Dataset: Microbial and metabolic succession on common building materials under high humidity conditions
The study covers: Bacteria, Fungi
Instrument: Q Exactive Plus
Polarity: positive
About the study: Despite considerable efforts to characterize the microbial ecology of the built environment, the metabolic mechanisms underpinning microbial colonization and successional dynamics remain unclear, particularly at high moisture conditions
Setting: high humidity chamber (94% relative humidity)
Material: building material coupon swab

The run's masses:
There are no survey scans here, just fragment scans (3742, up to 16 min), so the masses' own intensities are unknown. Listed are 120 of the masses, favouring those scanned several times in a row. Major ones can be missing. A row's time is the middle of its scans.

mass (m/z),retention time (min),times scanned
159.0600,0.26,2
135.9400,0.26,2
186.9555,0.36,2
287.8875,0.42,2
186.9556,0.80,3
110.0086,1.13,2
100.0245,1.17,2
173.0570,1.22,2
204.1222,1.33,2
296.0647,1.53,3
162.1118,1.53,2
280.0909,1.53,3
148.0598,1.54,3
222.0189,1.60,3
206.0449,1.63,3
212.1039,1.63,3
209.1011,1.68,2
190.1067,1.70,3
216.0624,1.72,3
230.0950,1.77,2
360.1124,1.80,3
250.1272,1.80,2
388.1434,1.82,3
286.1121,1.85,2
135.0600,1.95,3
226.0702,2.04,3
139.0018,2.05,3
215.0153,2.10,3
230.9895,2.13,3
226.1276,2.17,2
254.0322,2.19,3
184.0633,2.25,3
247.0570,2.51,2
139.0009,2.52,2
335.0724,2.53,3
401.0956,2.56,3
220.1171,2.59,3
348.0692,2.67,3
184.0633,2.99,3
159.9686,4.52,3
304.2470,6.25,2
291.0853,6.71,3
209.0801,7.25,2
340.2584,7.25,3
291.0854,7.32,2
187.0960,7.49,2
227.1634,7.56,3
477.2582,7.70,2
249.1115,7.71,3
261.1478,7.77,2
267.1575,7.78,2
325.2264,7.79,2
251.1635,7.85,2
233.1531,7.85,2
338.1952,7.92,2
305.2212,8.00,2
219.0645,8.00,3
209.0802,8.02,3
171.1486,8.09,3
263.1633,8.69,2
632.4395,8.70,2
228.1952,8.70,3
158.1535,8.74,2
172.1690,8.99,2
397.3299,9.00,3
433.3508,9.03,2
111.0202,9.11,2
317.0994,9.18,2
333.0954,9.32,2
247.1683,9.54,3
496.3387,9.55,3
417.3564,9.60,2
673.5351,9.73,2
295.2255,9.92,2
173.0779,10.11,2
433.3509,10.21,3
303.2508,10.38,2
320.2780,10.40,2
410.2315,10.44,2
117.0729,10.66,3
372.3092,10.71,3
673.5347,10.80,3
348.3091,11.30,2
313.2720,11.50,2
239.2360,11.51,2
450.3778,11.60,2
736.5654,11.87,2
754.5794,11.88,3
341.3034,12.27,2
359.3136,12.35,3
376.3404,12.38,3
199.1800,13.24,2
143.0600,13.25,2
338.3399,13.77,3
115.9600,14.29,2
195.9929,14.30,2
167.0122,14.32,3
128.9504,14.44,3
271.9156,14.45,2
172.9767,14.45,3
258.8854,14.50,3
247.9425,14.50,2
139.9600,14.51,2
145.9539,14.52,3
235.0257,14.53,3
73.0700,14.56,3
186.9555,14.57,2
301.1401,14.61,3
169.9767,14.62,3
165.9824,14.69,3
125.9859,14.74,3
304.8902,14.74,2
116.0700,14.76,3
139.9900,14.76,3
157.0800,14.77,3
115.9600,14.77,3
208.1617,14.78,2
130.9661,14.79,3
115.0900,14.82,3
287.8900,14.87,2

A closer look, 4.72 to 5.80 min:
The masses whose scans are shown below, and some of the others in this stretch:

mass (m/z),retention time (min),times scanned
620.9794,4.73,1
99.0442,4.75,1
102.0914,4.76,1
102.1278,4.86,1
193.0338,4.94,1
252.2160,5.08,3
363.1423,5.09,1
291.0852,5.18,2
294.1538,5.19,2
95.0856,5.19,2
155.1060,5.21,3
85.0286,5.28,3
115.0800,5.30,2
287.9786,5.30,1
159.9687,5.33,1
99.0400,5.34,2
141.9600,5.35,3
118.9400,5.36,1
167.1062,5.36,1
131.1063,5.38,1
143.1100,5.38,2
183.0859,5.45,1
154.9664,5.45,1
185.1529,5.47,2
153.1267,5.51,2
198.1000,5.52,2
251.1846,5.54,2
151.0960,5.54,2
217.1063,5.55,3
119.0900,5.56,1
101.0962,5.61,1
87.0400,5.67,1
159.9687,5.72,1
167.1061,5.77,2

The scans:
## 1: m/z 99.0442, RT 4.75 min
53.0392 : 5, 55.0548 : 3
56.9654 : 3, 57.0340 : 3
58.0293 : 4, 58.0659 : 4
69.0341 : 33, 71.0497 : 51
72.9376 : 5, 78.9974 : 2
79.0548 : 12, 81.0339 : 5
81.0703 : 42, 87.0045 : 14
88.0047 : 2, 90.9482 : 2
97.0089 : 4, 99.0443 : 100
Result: Ion formula probably C5H7O2+. May be an in-source fragment. Confidence 0.68.
Peak assignments: 99.0443: precursor; 81.0339: C5H5O+ loss of H2O; 71.0497: C4H7O+ loss of CO; 69.0341: C4H5O+ loss of CH2O; 57.0340: C3H5O+ loss of C2H2O; 55.0548: C4H7+ loss of CO2; 53.0392: C4H5+ loss of CH2O2

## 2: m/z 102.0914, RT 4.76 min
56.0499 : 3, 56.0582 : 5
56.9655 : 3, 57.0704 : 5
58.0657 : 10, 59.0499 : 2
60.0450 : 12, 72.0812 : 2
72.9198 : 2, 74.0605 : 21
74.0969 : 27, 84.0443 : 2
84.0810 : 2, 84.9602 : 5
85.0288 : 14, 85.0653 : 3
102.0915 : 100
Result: Ion formula probably C5H12NO+. Confidence 0.87.
Peak assignments: 102.0915: precursor; 85.0653: C5H9O+ loss of NH3; 84.0810: C5H10N+ loss of H2O; 74.0969: C4H12N+ loss of CO; 74.0605: C3H8NO+ loss of C2H4; 72.0812: C4H10N+ loss of CH2O; 60.0450: C2H6NO+ loss of C3H6; 59.0499: C3H7O+ loss of C2H5N; 58.0657: C3H8N+ loss of C2H4O; 57.0704: C4H9+ loss of CH3NO; 56.0499: C3H6N+ loss of C2H6O

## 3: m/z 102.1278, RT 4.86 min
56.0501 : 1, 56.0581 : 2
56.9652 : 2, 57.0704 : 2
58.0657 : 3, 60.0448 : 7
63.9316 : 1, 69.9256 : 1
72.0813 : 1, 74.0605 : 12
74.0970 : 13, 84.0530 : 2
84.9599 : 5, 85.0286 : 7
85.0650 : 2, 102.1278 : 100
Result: C6H16N+; most likely C6H15N as [M+H]+. No structure assigned.

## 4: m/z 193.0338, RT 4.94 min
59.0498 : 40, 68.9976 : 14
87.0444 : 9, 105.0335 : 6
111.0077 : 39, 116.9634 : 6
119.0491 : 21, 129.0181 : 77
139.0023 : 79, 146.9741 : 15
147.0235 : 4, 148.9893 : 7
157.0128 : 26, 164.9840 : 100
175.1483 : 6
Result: Likely Citric acid, O=C(O)CC(O)(CC(=O)O)C(=O)O (C6H8O7, [M+H]+). Confidence 0.72. Likely class: Carboxylic acids and derivatives.
Peak assignments: 157.0128: C6H5O5+ loss of 2 H2O; 129.0181: C5H5O4+ loss of CH2O2 + H2O; 111.0077: C5H3O3+; 87.0444: C4H7O2+ loss of C2H2O5; 68.9976: C3HO2+ loss of C3H8O5; 59.0498: C3H7O+ loss of C3H2O6
Candidates for C6H8O7 [M+H]+, with the chance of each: Citric acid, O=C(O)CC(O)(CC(=O)O)C(=O)O, p=0.72; 2-(dioxiran-3-ylmethyl)-2-hydroxybutanedioic acid, O=C(O)CC(O)(CC1OO1)C(=O)O, p=0.08; 2-[(3R)-3,5,5-trihydroxy-2-oxooxolan-3-yl]acetic acid, O=C(O)CC1(O)CC(O)(O)OC1=O, p=0.07; 2-(1-hydroperoxyethenyl)-2-hydroxybutanedioic acid, C=C(OO)C(O)(CC(=O)O)C(=O)O, p=0.04; other, p=0.09

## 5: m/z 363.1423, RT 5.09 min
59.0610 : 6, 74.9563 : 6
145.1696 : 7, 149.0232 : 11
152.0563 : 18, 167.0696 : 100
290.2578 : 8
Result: Ion formula probably C19H23O7+. Confidence 0.74.
Peak assignments: 167.0696: C9H11O3+ loss of C10H12O4; 149.0232: C8H5O3+

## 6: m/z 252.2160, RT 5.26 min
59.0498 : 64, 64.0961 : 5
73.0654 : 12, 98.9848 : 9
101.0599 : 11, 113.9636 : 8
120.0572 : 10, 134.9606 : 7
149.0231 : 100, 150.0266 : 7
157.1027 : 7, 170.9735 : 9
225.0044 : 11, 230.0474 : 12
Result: Ion formula probably C12H30NO4+. The call may need more than this one scan. Much of the strong signal is not assigned to this ion.

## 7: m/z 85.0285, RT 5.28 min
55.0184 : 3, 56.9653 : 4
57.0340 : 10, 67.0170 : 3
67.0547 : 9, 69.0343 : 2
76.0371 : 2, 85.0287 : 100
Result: Ion formula probably C4H5O2+. May be an in-source fragment.

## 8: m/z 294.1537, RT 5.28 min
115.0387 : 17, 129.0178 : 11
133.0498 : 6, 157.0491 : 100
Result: Likely Triethyl citrate, CCOC(=O)CC(O)(CC(=O)OCC)C(=O)OCC (C12H20O7, [M+NH4]+). Confidence 0.88. Likely class: Carboxylic acids and derivatives.
Peak assignments: 157.0491: C7H9O4+; 133.0498: C5H9O4+ loss of C7H15NO3; 129.0178: C5H5O4+; 115.0387: C5H7O3+ loss of C7H17NO4
Candidates for C12H20O7 [M+NH4]+, with the chance of each: Triethyl citrate, CCOC(=O)CC(O)(CC(=O)OCC)C(=O)OCC, p=0.88; other, p=0.12

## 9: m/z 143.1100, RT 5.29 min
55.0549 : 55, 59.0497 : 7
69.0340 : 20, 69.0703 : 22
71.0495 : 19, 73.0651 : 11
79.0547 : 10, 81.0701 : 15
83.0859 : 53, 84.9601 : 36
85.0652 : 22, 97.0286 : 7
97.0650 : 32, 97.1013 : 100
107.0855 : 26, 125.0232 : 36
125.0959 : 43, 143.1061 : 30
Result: No annotation.

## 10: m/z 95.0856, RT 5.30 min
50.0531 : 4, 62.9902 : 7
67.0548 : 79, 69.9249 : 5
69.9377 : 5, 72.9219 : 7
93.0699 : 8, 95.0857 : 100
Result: Composition C7H11+; not identified further. This scan alone may not settle the call. Confidence 0.98.
Peak assignments: 95.0857: precursor; 67.0548: C5H7+ loss of C2H4
Candidates for C7H12O [M+H-H2O]+, with the chance of each: 2E,4Z-Heptadien-1-ol, CCC=CC=CCO, p=0.12; other, p=0.88

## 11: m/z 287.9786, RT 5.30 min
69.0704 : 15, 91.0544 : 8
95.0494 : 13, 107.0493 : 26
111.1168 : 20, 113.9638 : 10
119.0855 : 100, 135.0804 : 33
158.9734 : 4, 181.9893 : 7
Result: By mass alone: 69.0704 C5H9+. Candidate ion formulas, none certain: C11H12BrClNO+, score 0.16.

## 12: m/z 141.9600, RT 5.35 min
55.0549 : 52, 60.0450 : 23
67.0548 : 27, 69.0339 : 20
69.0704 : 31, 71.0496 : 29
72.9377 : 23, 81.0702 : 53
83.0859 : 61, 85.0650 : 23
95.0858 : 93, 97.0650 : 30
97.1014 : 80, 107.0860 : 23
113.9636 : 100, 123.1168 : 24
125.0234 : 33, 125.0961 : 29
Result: No confident match or formula.

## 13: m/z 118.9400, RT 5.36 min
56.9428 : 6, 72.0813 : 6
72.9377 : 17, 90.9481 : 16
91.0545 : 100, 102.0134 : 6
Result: Not annotated.

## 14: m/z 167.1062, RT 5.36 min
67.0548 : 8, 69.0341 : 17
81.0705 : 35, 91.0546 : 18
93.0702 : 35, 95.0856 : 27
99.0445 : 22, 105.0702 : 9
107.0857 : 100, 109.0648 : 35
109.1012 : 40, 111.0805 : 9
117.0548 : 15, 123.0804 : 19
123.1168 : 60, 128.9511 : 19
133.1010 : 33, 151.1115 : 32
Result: C10H15O2+; most likely C10H14O2 as [M+H]+. No structure assigned. Confidence 0.75.
Peak assignments: 123.1168: C9H15+ loss of CO2; 123.0804: C8H11O+ loss of C2H4O; 111.0805: C7H11O+ loss of C3H4O; 109.1012: C8H13+ loss of C2H2O2; 109.0648: C7H9O+ loss of C3H6O; 107.0857: C8H11+ loss of C2H4O2; 105.0702: C8H9+ loss of C2H6O2; 99.0445: C5H7O2+ loss of C5H8; 95.0856: C7H11+ loss of C3H4O2; 93.0702: C7H9+ loss of C3H6O2; 91.0546: C7H7+ loss of C3H8O2; 81.0705: C6H9+ loss of C4H6O2; 69.0341: C4H5O+ loss of C6H10O; 67.0548: C5H7+ loss of C5H8O2
Candidates for C10H14O2 [M+H]+, with the chance of each: Nepetalactone, CC1=COC(=O)C2C(C)CCC12, p=0.07; Wine lactone, CC1=CC2OC(=O)C(C)C2CC1, p=0.04; other, p=0.89

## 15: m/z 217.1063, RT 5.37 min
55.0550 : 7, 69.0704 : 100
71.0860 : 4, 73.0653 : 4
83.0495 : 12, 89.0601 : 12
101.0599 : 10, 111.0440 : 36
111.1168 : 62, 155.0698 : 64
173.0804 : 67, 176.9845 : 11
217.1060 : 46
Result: C10H17O5+; most likely C10H16O5 as [M+H]+. No structure assigned. Confidence 0.88.
Peak assignments: 217.1060: precursor; 173.0804: C8H13O4+ loss of C2H4O; 155.0698: C8H11O3+ loss of C2H6O2; 111.1168: C8H15+ loss of C2H2O5; 111.0440: C6H7O2+ loss of C4H10O3; 101.0599: C5H9O2+ loss of C5H8O3; 89.0601: C4H9O2+ loss of C6H8O3; 83.0495: C5H7O+ loss of C5H10O4; 73.0653: C4H9O+ loss of C6H8O4; 71.0860: C5H11+ loss of C5H6O5; 69.0704: C5H9+ loss of C5H8O5; 55.0550: C4H7+ loss of C6H10O5

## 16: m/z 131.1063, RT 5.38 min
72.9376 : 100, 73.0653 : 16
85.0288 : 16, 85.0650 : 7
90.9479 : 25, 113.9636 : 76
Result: C7H15O2+; most likely C7H14O2 as [M+H]+. No structure assigned. Much of the strong signal is not assigned to this ion.

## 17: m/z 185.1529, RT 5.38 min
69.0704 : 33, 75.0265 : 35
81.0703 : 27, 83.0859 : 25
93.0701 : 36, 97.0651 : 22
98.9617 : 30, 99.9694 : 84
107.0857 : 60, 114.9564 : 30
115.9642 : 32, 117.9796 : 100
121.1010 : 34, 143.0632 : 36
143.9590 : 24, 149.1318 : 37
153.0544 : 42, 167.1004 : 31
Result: C11H21O2+; most likely C11H20O2 as [M+H]+. No structure assigned. Much of the strong signal is not assigned to this ion.

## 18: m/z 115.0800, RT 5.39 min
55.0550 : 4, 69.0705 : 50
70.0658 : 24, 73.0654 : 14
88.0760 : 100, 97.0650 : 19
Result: Unknown.

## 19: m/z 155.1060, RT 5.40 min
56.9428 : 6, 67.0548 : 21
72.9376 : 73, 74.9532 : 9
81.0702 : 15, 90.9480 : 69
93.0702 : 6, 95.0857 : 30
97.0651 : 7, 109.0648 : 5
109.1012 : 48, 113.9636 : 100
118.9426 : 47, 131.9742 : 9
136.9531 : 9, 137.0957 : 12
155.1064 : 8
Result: C9H15O2+; most likely C9H14O2 as [M+H]+. No structure assigned. Much of the strong signal is not assigned to this ion.

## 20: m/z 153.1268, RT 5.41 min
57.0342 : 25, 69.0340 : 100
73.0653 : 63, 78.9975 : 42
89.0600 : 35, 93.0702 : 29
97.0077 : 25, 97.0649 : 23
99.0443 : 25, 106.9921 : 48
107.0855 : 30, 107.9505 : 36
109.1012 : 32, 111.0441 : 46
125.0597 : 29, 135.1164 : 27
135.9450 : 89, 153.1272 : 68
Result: C10H17O+; most likely C10H16O as [M+H]+. No structure assigned.

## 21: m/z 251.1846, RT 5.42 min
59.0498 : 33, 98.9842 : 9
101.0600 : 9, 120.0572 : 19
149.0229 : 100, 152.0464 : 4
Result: By mass alone: 59.0498 C3H7O+.

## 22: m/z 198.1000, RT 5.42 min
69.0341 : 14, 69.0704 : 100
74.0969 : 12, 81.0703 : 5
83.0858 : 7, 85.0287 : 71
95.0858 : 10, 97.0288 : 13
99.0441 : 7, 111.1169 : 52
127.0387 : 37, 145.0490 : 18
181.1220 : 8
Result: By mass alone: 95.0858 C7H11+, 74.0969 C4H12N+, 69.0704 C5H9+.

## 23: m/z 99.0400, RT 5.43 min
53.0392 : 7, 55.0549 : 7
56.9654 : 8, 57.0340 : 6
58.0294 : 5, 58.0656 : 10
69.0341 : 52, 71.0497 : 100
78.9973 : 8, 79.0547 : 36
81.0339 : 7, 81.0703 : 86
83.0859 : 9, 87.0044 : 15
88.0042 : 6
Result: No annotation.

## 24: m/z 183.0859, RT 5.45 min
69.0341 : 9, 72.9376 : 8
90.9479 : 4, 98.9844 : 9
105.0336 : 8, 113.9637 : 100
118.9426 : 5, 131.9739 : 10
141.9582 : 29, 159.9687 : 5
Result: Ion formula probably C6H15O6+. Another ion of the same compound would help confirm this. Much of the strong signal is not assigned to this ion.

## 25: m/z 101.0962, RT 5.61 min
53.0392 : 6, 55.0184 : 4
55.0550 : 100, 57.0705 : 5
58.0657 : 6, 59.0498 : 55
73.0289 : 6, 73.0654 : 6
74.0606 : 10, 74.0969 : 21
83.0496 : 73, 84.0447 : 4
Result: C6H13O+; most likely C6H12O as [M+H]+. No structure assigned. Confidence 0.97.
Peak assignments: 73.0654: C4H9O+ loss of C2H4; 59.0498: C3H7O+ loss of C3H6; 57.0705: C4H9+ loss of C2H4O; 55.0550: C4H7+ loss of C2H6O; 53.0392: C4H5+
Candidates for C6H12O [M+H]+, with the chance of each: 3-Hexen-1-ol, CCC=CCCO, p=0.27; 1-hexen-3-ol, C=CC(O)CCC, p=0.07; Methyl isobutyl ketone, CC(=O)CC(C)C, p=0.06; 3-Methyl-1-penten-3-ol, C=CC(C)(O)CC, p=0.05; other, p=0.55

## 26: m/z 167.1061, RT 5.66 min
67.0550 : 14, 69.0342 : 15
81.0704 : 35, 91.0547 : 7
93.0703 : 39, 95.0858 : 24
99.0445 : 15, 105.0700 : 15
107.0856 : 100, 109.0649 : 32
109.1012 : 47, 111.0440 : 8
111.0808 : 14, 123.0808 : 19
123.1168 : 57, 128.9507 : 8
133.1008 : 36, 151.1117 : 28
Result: C10H15O2+; most likely C10H14O2 as [M+H]+. No structure assigned. Confidence 0.76.
Peak assignments: 123.1168: C9H15+ loss of CO2; 123.0808: C8H11O+ loss of C2H4O; 111.0808: C7H11O+ loss of C3H4O; 111.0440: C6H7O2+ loss of C4H8; 109.1012: C8H13+ loss of C2H2O2; 109.0649: C7H9O+ loss of C3H6O; 107.0856: C8H11+ loss of C2H4O2; 105.0700: C8H9+ loss of C2H6O2; 99.0445: C5H7O2+ loss of C5H8; 95.0858: C7H11+ loss of C3H4O2; 93.0703: C7H9+ loss of C3H6O2; 91.0547: C7H7+ loss of C3H8O2; 81.0704: C6H9+ loss of C4H6O2; 69.0342: C4H5O+ loss of C6H10O; 67.0550: C5H7+ loss of C5H8O2
Candidates for C10H14O2 [M+H]+, with the chance of each: Nepetalactone, CC1=COC(=O)C2C(C)CCC12, p=0.07; Wine lactone, CC1=CC2OC(=O)C(C)C2CC1, p=0.04; other, p=0.89

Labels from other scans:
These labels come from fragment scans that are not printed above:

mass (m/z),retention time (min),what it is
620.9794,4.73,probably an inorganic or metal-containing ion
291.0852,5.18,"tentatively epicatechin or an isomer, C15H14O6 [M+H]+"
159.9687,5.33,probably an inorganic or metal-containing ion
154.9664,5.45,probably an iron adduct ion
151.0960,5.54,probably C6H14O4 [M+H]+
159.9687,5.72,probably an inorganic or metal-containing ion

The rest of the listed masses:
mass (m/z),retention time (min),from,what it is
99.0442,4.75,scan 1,tentatively C5H7O2+
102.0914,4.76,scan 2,tentatively C5H12NO+
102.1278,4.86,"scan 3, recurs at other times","probably C6H15N [M+H]+ (perhaps background, or a peak's tail)"
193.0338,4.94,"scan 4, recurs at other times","likely Citric acid, C6H8O7 [M+H]+ (perhaps background, or a peak's tail)"
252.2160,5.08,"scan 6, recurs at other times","tentatively C12H30NO4+ (the spectrum may be mixed) (perhaps background, or a peak's tail)"
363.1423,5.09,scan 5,tentatively C19H23O7+
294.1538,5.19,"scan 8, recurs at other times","likely Triethyl citrate, C12H20O7 [M+NH4]+, usually a lab contaminant (perhaps background, or a peak's tail)"
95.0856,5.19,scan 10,probably C7H11+
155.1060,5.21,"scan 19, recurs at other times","probably C9H14O2 [M+H]+ (the spectrum may be mixed) (perhaps background, or a peak's tail)"
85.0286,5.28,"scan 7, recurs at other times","tentatively C4H5O2+ (perhaps background, or a peak's tail)"
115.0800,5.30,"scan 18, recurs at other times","no label (perhaps background, or a peak's tail)"
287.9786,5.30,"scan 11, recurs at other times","no label (perhaps background, or a peak's tail)"
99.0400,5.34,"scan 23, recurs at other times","no label (perhaps background, or a peak's tail)"
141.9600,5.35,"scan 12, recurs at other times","no label (perhaps background, or a peak's tail)"
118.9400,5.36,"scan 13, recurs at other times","no label (perhaps background, or a peak's tail)"
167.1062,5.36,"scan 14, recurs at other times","probably C10H14O2 [M+H]+ (perhaps background, or a peak's tail)"
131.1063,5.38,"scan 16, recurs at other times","probably C7H14O2 [M+H]+ (the spectrum may be mixed) (perhaps background, or a peak's tail)"
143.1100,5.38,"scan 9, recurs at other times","no label (perhaps background, or a peak's tail)"
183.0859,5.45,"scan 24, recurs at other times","tentatively C6H15O6+ (the spectrum may be mixed) (perhaps background, or a peak's tail)"
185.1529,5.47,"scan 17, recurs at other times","probably C11H20O2 [M+H]+ (the spectrum may be mixed) (perhaps background, or a peak's tail)"
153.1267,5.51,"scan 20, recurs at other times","probably C10H16O [M+H]+ (perhaps background, or a peak's tail)"
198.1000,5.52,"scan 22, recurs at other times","no label (perhaps background, or a peak's tail)"
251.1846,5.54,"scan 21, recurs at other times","no label (perhaps background, or a peak's tail)"
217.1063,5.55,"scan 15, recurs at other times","probably C10H16O5 [M+H]+ (perhaps background, or a peak's tail)"
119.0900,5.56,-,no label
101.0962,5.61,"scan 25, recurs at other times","probably C6H12O [M+H]+ (perhaps background, or a peak's tail)"
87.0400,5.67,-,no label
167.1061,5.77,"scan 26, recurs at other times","probably C10H14O2 [M+H]+ (perhaps background, or a peak's tail)"